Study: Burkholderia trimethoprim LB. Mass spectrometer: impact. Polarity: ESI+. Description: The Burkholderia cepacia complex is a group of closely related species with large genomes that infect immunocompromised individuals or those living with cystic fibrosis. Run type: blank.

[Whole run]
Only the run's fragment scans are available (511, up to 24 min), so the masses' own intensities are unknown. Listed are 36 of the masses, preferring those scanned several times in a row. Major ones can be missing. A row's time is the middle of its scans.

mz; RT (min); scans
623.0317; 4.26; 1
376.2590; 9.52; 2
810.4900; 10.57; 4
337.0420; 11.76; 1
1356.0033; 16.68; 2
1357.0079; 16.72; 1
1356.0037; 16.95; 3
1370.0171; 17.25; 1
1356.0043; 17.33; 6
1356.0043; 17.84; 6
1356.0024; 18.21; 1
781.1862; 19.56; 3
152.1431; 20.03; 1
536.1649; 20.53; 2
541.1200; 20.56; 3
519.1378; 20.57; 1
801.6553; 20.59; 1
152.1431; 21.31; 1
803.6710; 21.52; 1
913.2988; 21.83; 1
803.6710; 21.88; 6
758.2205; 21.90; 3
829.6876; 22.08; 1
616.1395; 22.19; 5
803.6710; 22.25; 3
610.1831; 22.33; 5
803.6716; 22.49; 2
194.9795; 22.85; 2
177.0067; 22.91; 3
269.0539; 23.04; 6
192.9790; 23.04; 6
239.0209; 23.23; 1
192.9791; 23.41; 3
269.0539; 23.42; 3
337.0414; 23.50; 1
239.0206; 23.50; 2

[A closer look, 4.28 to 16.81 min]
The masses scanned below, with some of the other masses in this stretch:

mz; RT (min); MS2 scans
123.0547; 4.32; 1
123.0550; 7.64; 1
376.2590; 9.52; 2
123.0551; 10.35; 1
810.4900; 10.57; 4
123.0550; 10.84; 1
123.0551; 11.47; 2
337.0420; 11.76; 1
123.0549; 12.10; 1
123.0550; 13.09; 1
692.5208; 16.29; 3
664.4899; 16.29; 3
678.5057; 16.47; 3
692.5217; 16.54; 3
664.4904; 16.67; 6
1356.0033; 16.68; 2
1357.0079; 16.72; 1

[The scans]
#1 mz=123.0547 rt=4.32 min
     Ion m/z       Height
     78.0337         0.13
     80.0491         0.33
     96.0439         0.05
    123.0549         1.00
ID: Likely Nicotinamide, NC(=O)c1cccnc1 or a close isomer (C6H6N2O, [M+H]+). (p = 0.73).
Peak assignments:
- 123.0549 = precursor
- 96.0439 = C5H6NO+ loss of HCN
- 80.0491 = C5H6N+ loss of HNCO
- 78.0337 = C5H4N+ loss of CH3NO
Candidates for C6H6N2O [M+H]+, with the chance of each:
- Nicotinamide, NC(=O)c1cccnc1: 0.45
- none of these: 0.55

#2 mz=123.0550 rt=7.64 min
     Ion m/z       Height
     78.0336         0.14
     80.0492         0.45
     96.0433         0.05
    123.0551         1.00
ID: Likely Nicotinamide, NC(=O)c1cccnc1 or a close isomer (C6H6N2O, [M+H]+). (p = 0.73). Class: Pyridines and derivatives.
Peak assignments:
- 123.0551 = precursor
- 96.0433 = C5H6NO+ loss of HCN
- 80.0492 = C5H6N+ loss of HNCO
- 78.0336 = C5H4N+ loss of CH3NO
Candidates for C6H6N2O [M+H]+, with the chance of each:
- Nicotinamide, NC(=O)c1cccnc1: 0.45
- none of these: 0.55

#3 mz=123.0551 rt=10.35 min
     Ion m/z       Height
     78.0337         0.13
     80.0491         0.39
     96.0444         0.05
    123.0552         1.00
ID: Likely Nicotinamide, NC(=O)c1cccnc1 or a close isomer (C6H6N2O, [M+H]+). (p = 0.73). Class: Pyridines and derivatives.
Peak assignments:
- 123.0552 = precursor
- 96.0444 = C5H6NO+ loss of HCN
- 80.0491 = C5H6N+ loss of HNCO
- 78.0337 = C5H4N+ loss of CH3NO
Candidates for C6H6N2O [M+H]+, with the chance of each:
- Nicotinamide, NC(=O)c1cccnc1: 0.45
- none of these: 0.55

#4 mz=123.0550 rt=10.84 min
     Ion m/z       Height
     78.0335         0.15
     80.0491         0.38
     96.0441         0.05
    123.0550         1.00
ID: Likely Nicotinamide, NC(=O)c1cccnc1 or a close isomer (C6H6N2O, [M+H]+). (p = 0.73).
Peak assignments:
- 123.0550 = precursor
- 96.0441 = C5H6NO+ loss of HCN
- 80.0491 = C5H6N+ loss of HNCO
- 78.0335 = C5H4N+ loss of CH3NO
Candidates for C6H6N2O [M+H]+, with the chance of each:
- Nicotinamide, NC(=O)c1cccnc1: 0.45
- none of these: 0.55

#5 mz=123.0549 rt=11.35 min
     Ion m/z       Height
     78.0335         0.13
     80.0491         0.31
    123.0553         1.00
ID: Likely Nicotinamide, NC(=O)c1cccnc1 or a close isomer (C6H6N2O, [M+H]+). (p = 0.80).
Peak assignments:
- 123.0553 = precursor
- 80.0491 = C5H6N+ loss of HNCO
- 78.0335 = C5H4N+ loss of CH3NO
Candidates for C6H6N2O [M+H]+, with the chance of each:
- Nicotinamide, NC(=O)c1cccnc1: 0.47
- none of these: 0.53

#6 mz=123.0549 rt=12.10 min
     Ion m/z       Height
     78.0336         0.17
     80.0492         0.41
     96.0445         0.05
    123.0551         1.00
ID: Likely Nicotinamide, NC(=O)c1cccnc1 or a close isomer (C6H6N2O, [M+H]+). (p = 0.73).
Peak assignments:
- 123.0551 = precursor
- 96.0445 = C5H6NO+ loss of HCN
- 80.0492 = C5H6N+ loss of HNCO
- 78.0336 = C5H4N+ loss of CH3NO
Candidates for C6H6N2O [M+H]+, with the chance of each:
- Nicotinamide, NC(=O)c1cccnc1: 0.45
- none of these: 0.55

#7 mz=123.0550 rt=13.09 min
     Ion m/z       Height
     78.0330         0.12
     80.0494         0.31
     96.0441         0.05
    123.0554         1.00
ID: Likely Nicotinamide, NC(=O)c1cccnc1 or a close isomer (C6H6N2O, [M+H]+). (p = 0.73).
Peak assignments:
- 123.0554 = precursor
- 96.0441 = C5H6NO+ loss of HCN
- 80.0494 = C5H6N+ loss of HNCO
- 78.0330 = C5H4N+ loss of CH3NO
Candidates for C6H6N2O [M+H]+, with the chance of each:
- Nicotinamide, NC(=O)c1cccnc1: 0.45
- none of these: 0.55

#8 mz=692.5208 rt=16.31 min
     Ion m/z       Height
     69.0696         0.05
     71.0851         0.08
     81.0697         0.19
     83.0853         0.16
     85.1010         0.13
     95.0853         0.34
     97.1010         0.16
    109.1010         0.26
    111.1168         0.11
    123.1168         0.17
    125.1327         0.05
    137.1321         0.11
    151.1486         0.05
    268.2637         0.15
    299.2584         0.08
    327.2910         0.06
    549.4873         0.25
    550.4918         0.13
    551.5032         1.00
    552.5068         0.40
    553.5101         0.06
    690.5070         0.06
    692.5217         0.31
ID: phosphatidylethanolamine; PE 32:0; C37H74NO8P; [M+H]+. Sum composition; the individual chains are not resolved.
Peak assignments:
- 692.5217 = precursor
- 551.5032 = C35H67O4+
- 550.4918 = C31H69NO4P+
- 549.4873 = C35H65O4+
- 327.2910 = C20H39O3+
- 299.2584 = C18H35O3+
- 268.2637 = C17H34NO+
- 151.1486 = C11H19+
- 125.1327 = C9H17+
- 111.1168 = C8H15+
- 109.1010 = C8H13+
- 97.1010 = C7H13+
- 95.0853 = C7H11+
- 85.1010 = C6H13+
- 83.0853 = C6H11+
- 81.0697 = C6H9+
- 71.0851 = C5H11+
- 69.0696 = C5H9+

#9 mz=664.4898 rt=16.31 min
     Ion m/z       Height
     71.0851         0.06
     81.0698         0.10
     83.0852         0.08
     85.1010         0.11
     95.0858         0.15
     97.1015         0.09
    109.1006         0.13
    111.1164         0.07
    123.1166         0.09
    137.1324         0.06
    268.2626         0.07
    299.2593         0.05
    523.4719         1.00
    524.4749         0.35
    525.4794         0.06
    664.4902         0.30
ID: [M+H]+ of PE 30:0, C35H70NO8P (rule-based lipid annotation). Only the total of carbons and double bonds is known.
Peak assignments:
- 664.4902 = precursor
- 523.4719 = C33H63O4+
- 299.2593 = C18H35O3+
- 268.2626 = C17H34NO+
- 111.1164 = C8H15+
- 109.1006 = C8H13+
- 97.1015 = C7H13+
- 95.0858 = C7H11+
- 85.1010 = C6H13+
- 83.0852 = C6H11+
- 81.0698 = C6H9+
- 71.0851 = C5H11+

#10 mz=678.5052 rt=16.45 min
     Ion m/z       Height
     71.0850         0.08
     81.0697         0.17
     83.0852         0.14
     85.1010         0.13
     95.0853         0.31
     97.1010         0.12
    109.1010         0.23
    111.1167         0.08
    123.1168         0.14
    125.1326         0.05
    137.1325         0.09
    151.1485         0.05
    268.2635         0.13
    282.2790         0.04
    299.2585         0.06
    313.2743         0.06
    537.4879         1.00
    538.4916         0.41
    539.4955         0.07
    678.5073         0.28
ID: phosphatidylethanolamine; PE 31:0; C36H72NO8P; [M+H]+.
Peak assignments:
- 678.5073 = precursor
- 537.4879 = C34H65O4+
- 313.2743 = C19H37O3+
- 299.2585 = C18H35O3+
- 282.2790 = C18H36NO+
- 268.2635 = C17H34NO+
- 151.1485 = C11H19+
- 125.1326 = C9H17+
- 111.1167 = C8H15+
- 109.1010 = C8H13+
- 97.1010 = C7H13+
- 95.0853 = C7H11+
- 85.1010 = C6H13+
- 83.0852 = C6H11+
- 81.0697 = C6H9+
- 71.0850 = C5H11+

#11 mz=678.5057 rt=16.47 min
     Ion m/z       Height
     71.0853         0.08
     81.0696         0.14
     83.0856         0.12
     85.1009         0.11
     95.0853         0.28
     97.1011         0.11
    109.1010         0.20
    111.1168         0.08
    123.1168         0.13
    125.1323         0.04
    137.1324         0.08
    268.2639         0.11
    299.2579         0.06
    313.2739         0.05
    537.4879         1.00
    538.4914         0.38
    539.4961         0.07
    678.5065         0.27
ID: phosphatidylethanolamine; PE 31:0; C36H72NO8P; [M+H]+.
Peak assignments:
- 678.5065 = precursor
- 537.4879 = C34H65O4+
- 313.2739 = C19H37O3+
- 299.2579 = C18H35O3+
- 268.2639 = C17H34NO+
- 125.1323 = C9H17+
- 111.1168 = C8H15+
- 109.1010 = C8H13+
- 97.1011 = C7H13+
- 95.0853 = C7H11+
- 85.1009 = C6H13+
- 83.0856 = C6H11+
- 81.0696 = C6H9+
- 71.0853 = C5H11+

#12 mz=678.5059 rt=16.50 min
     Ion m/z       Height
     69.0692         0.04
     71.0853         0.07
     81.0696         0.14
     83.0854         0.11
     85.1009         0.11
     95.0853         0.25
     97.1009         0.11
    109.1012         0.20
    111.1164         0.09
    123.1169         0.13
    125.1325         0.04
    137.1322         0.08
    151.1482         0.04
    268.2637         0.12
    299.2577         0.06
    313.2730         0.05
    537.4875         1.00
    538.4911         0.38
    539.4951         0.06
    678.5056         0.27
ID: [M+H]+ of PE 31:0, C36H72NO8P (rule-based lipid annotation).
Peak assignments:
- 678.5056 = precursor
- 537.4875 = C34H65O4+
- 313.2730 = C19H37O3+
- 299.2577 = C18H35O3+
- 268.2637 = C17H34NO+
- 151.1482 = C11H19+
- 125.1325 = C9H17+
- 111.1164 = C8H15+
- 109.1012 = C8H13+
- 97.1009 = C7H13+
- 95.0853 = C7H11+
- 85.1009 = C6H13+
- 83.0854 = C6H11+
- 81.0696 = C6H9+
- 71.0853 = C5H11+
- 69.0692 = C5H9+

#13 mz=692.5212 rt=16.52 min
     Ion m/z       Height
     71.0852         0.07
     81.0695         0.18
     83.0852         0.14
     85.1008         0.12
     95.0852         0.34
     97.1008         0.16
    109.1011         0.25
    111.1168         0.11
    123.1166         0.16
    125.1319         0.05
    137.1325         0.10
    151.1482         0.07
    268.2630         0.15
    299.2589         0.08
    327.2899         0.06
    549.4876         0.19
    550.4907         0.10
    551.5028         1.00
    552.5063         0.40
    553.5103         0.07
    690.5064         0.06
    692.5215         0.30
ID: PE 32:0, C37H74NO8P, [M+H]+; phosphatidylethanolamine by its class-specific fragments.
Peak assignments:
- 692.5215 = precursor
- 551.5028 = C35H67O4+
- 550.4907 = C31H69NO4P+
- 549.4876 = C35H65O4+
- 327.2899 = C20H39O3+
- 299.2589 = C18H35O3+
- 268.2630 = C17H34NO+
- 151.1482 = C11H19+
- 125.1319 = C9H17+
- 111.1168 = C8H15+
- 109.1011 = C8H13+
- 97.1008 = C7H13+
- 95.0852 = C7H11+
- 85.1008 = C6H13+
- 83.0852 = C6H11+
- 81.0695 = C6H9+
- 71.0852 = C5H11+

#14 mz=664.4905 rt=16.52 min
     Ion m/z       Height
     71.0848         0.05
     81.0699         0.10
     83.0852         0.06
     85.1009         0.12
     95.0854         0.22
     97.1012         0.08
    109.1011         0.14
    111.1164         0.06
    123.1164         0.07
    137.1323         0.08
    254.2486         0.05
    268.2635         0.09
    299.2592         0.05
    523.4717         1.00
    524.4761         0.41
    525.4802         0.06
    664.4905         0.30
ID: [M+H]+ of PE 30:0, C35H70NO8P (rule-based lipid annotation).
Peak assignments:
- 664.4905 = precursor
- 523.4717 = C33H63O4+
- 299.2592 = C18H35O3+
- 268.2635 = C17H34NO+
- 254.2486 = C16H32NO+
- 111.1164 = C8H15+
- 109.1011 = C8H13+
- 97.1012 = C7H13+
- 95.0854 = C7H11+
- 85.1009 = C6H13+
- 83.0852 = C6H11+
- 81.0699 = C6H9+
- 71.0848 = C5H11+

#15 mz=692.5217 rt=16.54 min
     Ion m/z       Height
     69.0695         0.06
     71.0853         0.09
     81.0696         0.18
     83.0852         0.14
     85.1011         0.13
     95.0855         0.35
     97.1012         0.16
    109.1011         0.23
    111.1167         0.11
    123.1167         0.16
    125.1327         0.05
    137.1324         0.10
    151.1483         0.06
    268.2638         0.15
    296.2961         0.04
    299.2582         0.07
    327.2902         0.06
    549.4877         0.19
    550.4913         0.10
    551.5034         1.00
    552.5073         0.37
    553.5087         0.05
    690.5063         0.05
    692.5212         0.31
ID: Fragments are those of a phosphatidylethanolamine. Mass fits PE 32:0, C37H74NO8P, as [M+H]+. Sum composition; the individual chains are not resolved.
Peak assignments:
- 692.5212 = precursor
- 551.5034 = C35H67O4+
- 550.4913 = C31H69NO4P+
- 549.4877 = C35H65O4+
- 327.2902 = C20H39O3+
- 299.2582 = C18H35O3+
- 296.2961 = C19H38NO+
- 268.2638 = C17H34NO+
- 151.1483 = C11H19+
- 125.1327 = C9H17+
- 111.1167 = C8H15+
- 109.1011 = C8H13+
- 97.1012 = C7H13+
- 95.0855 = C7H11+
- 85.1011 = C6H13+
- 83.0852 = C6H11+
- 81.0696 = C6H9+
- 71.0853 = C5H11+
- 69.0695 = C5H9+

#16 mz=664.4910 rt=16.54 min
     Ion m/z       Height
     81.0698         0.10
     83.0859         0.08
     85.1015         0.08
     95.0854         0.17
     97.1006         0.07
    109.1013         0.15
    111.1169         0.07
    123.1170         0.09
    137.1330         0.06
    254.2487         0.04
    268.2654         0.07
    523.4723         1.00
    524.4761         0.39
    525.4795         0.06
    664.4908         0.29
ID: Fragments are those of a phosphatidylethanolamine. Mass fits PE 30:0, C35H70NO8P, as [M+H]+.
Peak assignments:
- 664.4908 = precursor
- 523.4723 = C33H63O4+
- 268.2654 = C17H34NO+
- 254.2487 = C16H32NO+
- 111.1169 = C8H15+
- 109.1013 = C8H13+
- 97.1006 = C7H13+
- 95.0854 = C7H11+
- 85.1015 = C6H13+
- 83.0859 = C6H11+
- 81.0698 = C6H9+

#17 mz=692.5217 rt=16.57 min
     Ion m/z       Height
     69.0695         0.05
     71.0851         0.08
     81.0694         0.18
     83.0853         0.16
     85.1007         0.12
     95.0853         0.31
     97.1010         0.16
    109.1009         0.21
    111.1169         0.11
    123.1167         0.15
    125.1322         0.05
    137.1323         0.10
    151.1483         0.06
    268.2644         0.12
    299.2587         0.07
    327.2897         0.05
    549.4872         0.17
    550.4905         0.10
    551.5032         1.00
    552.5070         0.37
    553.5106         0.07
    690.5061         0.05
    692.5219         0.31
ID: Lipid: PE 32:0 (C37H74NO8P, [M+H]+). Sum composition; the individual chains are not resolved.
Peak assignments:
- 692.5219 = precursor
- 551.5032 = C35H67O4+
- 550.4905 = C31H69NO4P+
- 549.4872 = C35H65O4+
- 327.2897 = C20H39O3+
- 299.2587 = C18H35O3+
- 268.2644 = C17H34NO+
- 151.1483 = C11H19+
- 125.1322 = C9H17+
- 111.1169 = C8H15+
- 109.1009 = C8H13+
- 97.1010 = C7H13+
- 95.0853 = C7H11+
- 85.1007 = C6H13+
- 83.0853 = C6H11+
- 81.0694 = C6H9+
- 71.0851 = C5H11+
- 69.0695 = C5H9+

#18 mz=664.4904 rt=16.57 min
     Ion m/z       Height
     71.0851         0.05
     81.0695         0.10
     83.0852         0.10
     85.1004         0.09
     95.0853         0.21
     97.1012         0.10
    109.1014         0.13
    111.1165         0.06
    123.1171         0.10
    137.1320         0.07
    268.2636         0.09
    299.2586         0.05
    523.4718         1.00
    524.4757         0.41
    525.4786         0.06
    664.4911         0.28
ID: Level 3: PE 30:0 | C35H70NO8P | [M+H]+. Sum composition; the individual chains are not resolved.
Peak assignments:
- 664.4911 = precursor
- 523.4718 = C33H63O4+
- 299.2586 = C18H35O3+
- 268.2636 = C17H34NO+
- 111.1165 = C8H15+
- 109.1014 = C8H13+
- 97.1012 = C7H13+
- 95.0853 = C7H11+
- 85.1004 = C6H13+
- 83.0852 = C6H11+
- 81.0695 = C6H9+
- 71.0851 = C5H11+

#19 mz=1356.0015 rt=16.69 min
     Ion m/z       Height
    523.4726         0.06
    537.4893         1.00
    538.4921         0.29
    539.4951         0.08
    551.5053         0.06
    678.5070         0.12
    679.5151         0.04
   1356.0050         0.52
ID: The ion is C72H145N2O16P2+. Another ion of the same compound would help confirm this. Much of the strong signal is not assigned to this ion.

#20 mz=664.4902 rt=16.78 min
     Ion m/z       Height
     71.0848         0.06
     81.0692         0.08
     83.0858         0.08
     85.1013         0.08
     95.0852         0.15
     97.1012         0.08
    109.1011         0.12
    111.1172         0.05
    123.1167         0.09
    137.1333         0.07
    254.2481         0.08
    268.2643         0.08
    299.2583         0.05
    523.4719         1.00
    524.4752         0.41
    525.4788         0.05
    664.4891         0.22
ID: Fragments are those of a phosphatidylethanolamine. Mass fits PE 30:0, C35H70NO8P, as [M+H]+. Only the total of carbons and double bonds is known.
Peak assignments:
- 664.4891 = precursor
- 523.4719 = C33H63O4+
- 299.2583 = C18H35O3+
- 268.2643 = C17H34NO+
- 254.2481 = C16H32NO+
- 111.1172 = C8H15+
- 109.1011 = C8H13+
- 97.1012 = C7H13+
- 95.0852 = C7H11+
- 85.1013 = C6H13+
- 83.0858 = C6H11+
- 81.0692 = C6H9+
- 71.0848 = C5H11+

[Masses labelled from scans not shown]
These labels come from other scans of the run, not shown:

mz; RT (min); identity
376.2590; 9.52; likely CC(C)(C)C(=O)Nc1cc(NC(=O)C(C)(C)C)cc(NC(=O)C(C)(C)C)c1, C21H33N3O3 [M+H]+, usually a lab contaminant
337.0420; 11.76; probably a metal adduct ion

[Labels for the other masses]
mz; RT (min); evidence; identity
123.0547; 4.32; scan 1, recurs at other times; likely Nicotinamide or an isomer, C6H6N2O [M+H]+ (perhaps background, or a peak's tail)
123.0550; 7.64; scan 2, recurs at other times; likely Nicotinamide or an isomer, C6H6N2O [M+H]+ (perhaps background, or a peak's tail)
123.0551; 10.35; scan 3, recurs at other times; likely Nicotinamide or an isomer, C6H6N2O [M+H]+ (perhaps background, or a peak's tail)
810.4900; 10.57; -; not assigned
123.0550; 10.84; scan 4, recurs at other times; likely Nicotinamide or an isomer, C6H6N2O [M+H]+ (perhaps background, or a peak's tail)
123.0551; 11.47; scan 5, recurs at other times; likely Nicotinamide or an isomer, C6H6N2O [M+H]+ (perhaps background, or a peak's tail)
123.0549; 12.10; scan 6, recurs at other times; likely Nicotinamide or an isomer, C6H6N2O [M+H]+ (perhaps background, or a peak's tail)
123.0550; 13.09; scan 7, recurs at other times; likely Nicotinamide or an isomer, C6H6N2O [M+H]+ (perhaps background, or a peak's tail)
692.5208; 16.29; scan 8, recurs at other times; PE 32:0, C37H74NO8P [M+H]+ (perhaps background, or a peak's tail)
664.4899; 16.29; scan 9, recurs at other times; PE 30:0, C35H70NO8P [M+H]+ (perhaps background, or a peak's tail)
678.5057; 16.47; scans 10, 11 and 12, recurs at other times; PE 31:0, C36H72NO8P [M+H]+ (perhaps background, or a peak's tail)
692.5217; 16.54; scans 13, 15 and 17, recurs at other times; PE 32:0, C37H74NO8P [M+H]+ (perhaps background, or a peak's tail)
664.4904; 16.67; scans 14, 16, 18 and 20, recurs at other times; PE 30:0, C35H70NO8P [M+H]+ (perhaps background, or a peak's tail)
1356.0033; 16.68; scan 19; probably C72H145N2O16P2+ (the spectrum may be mixed)
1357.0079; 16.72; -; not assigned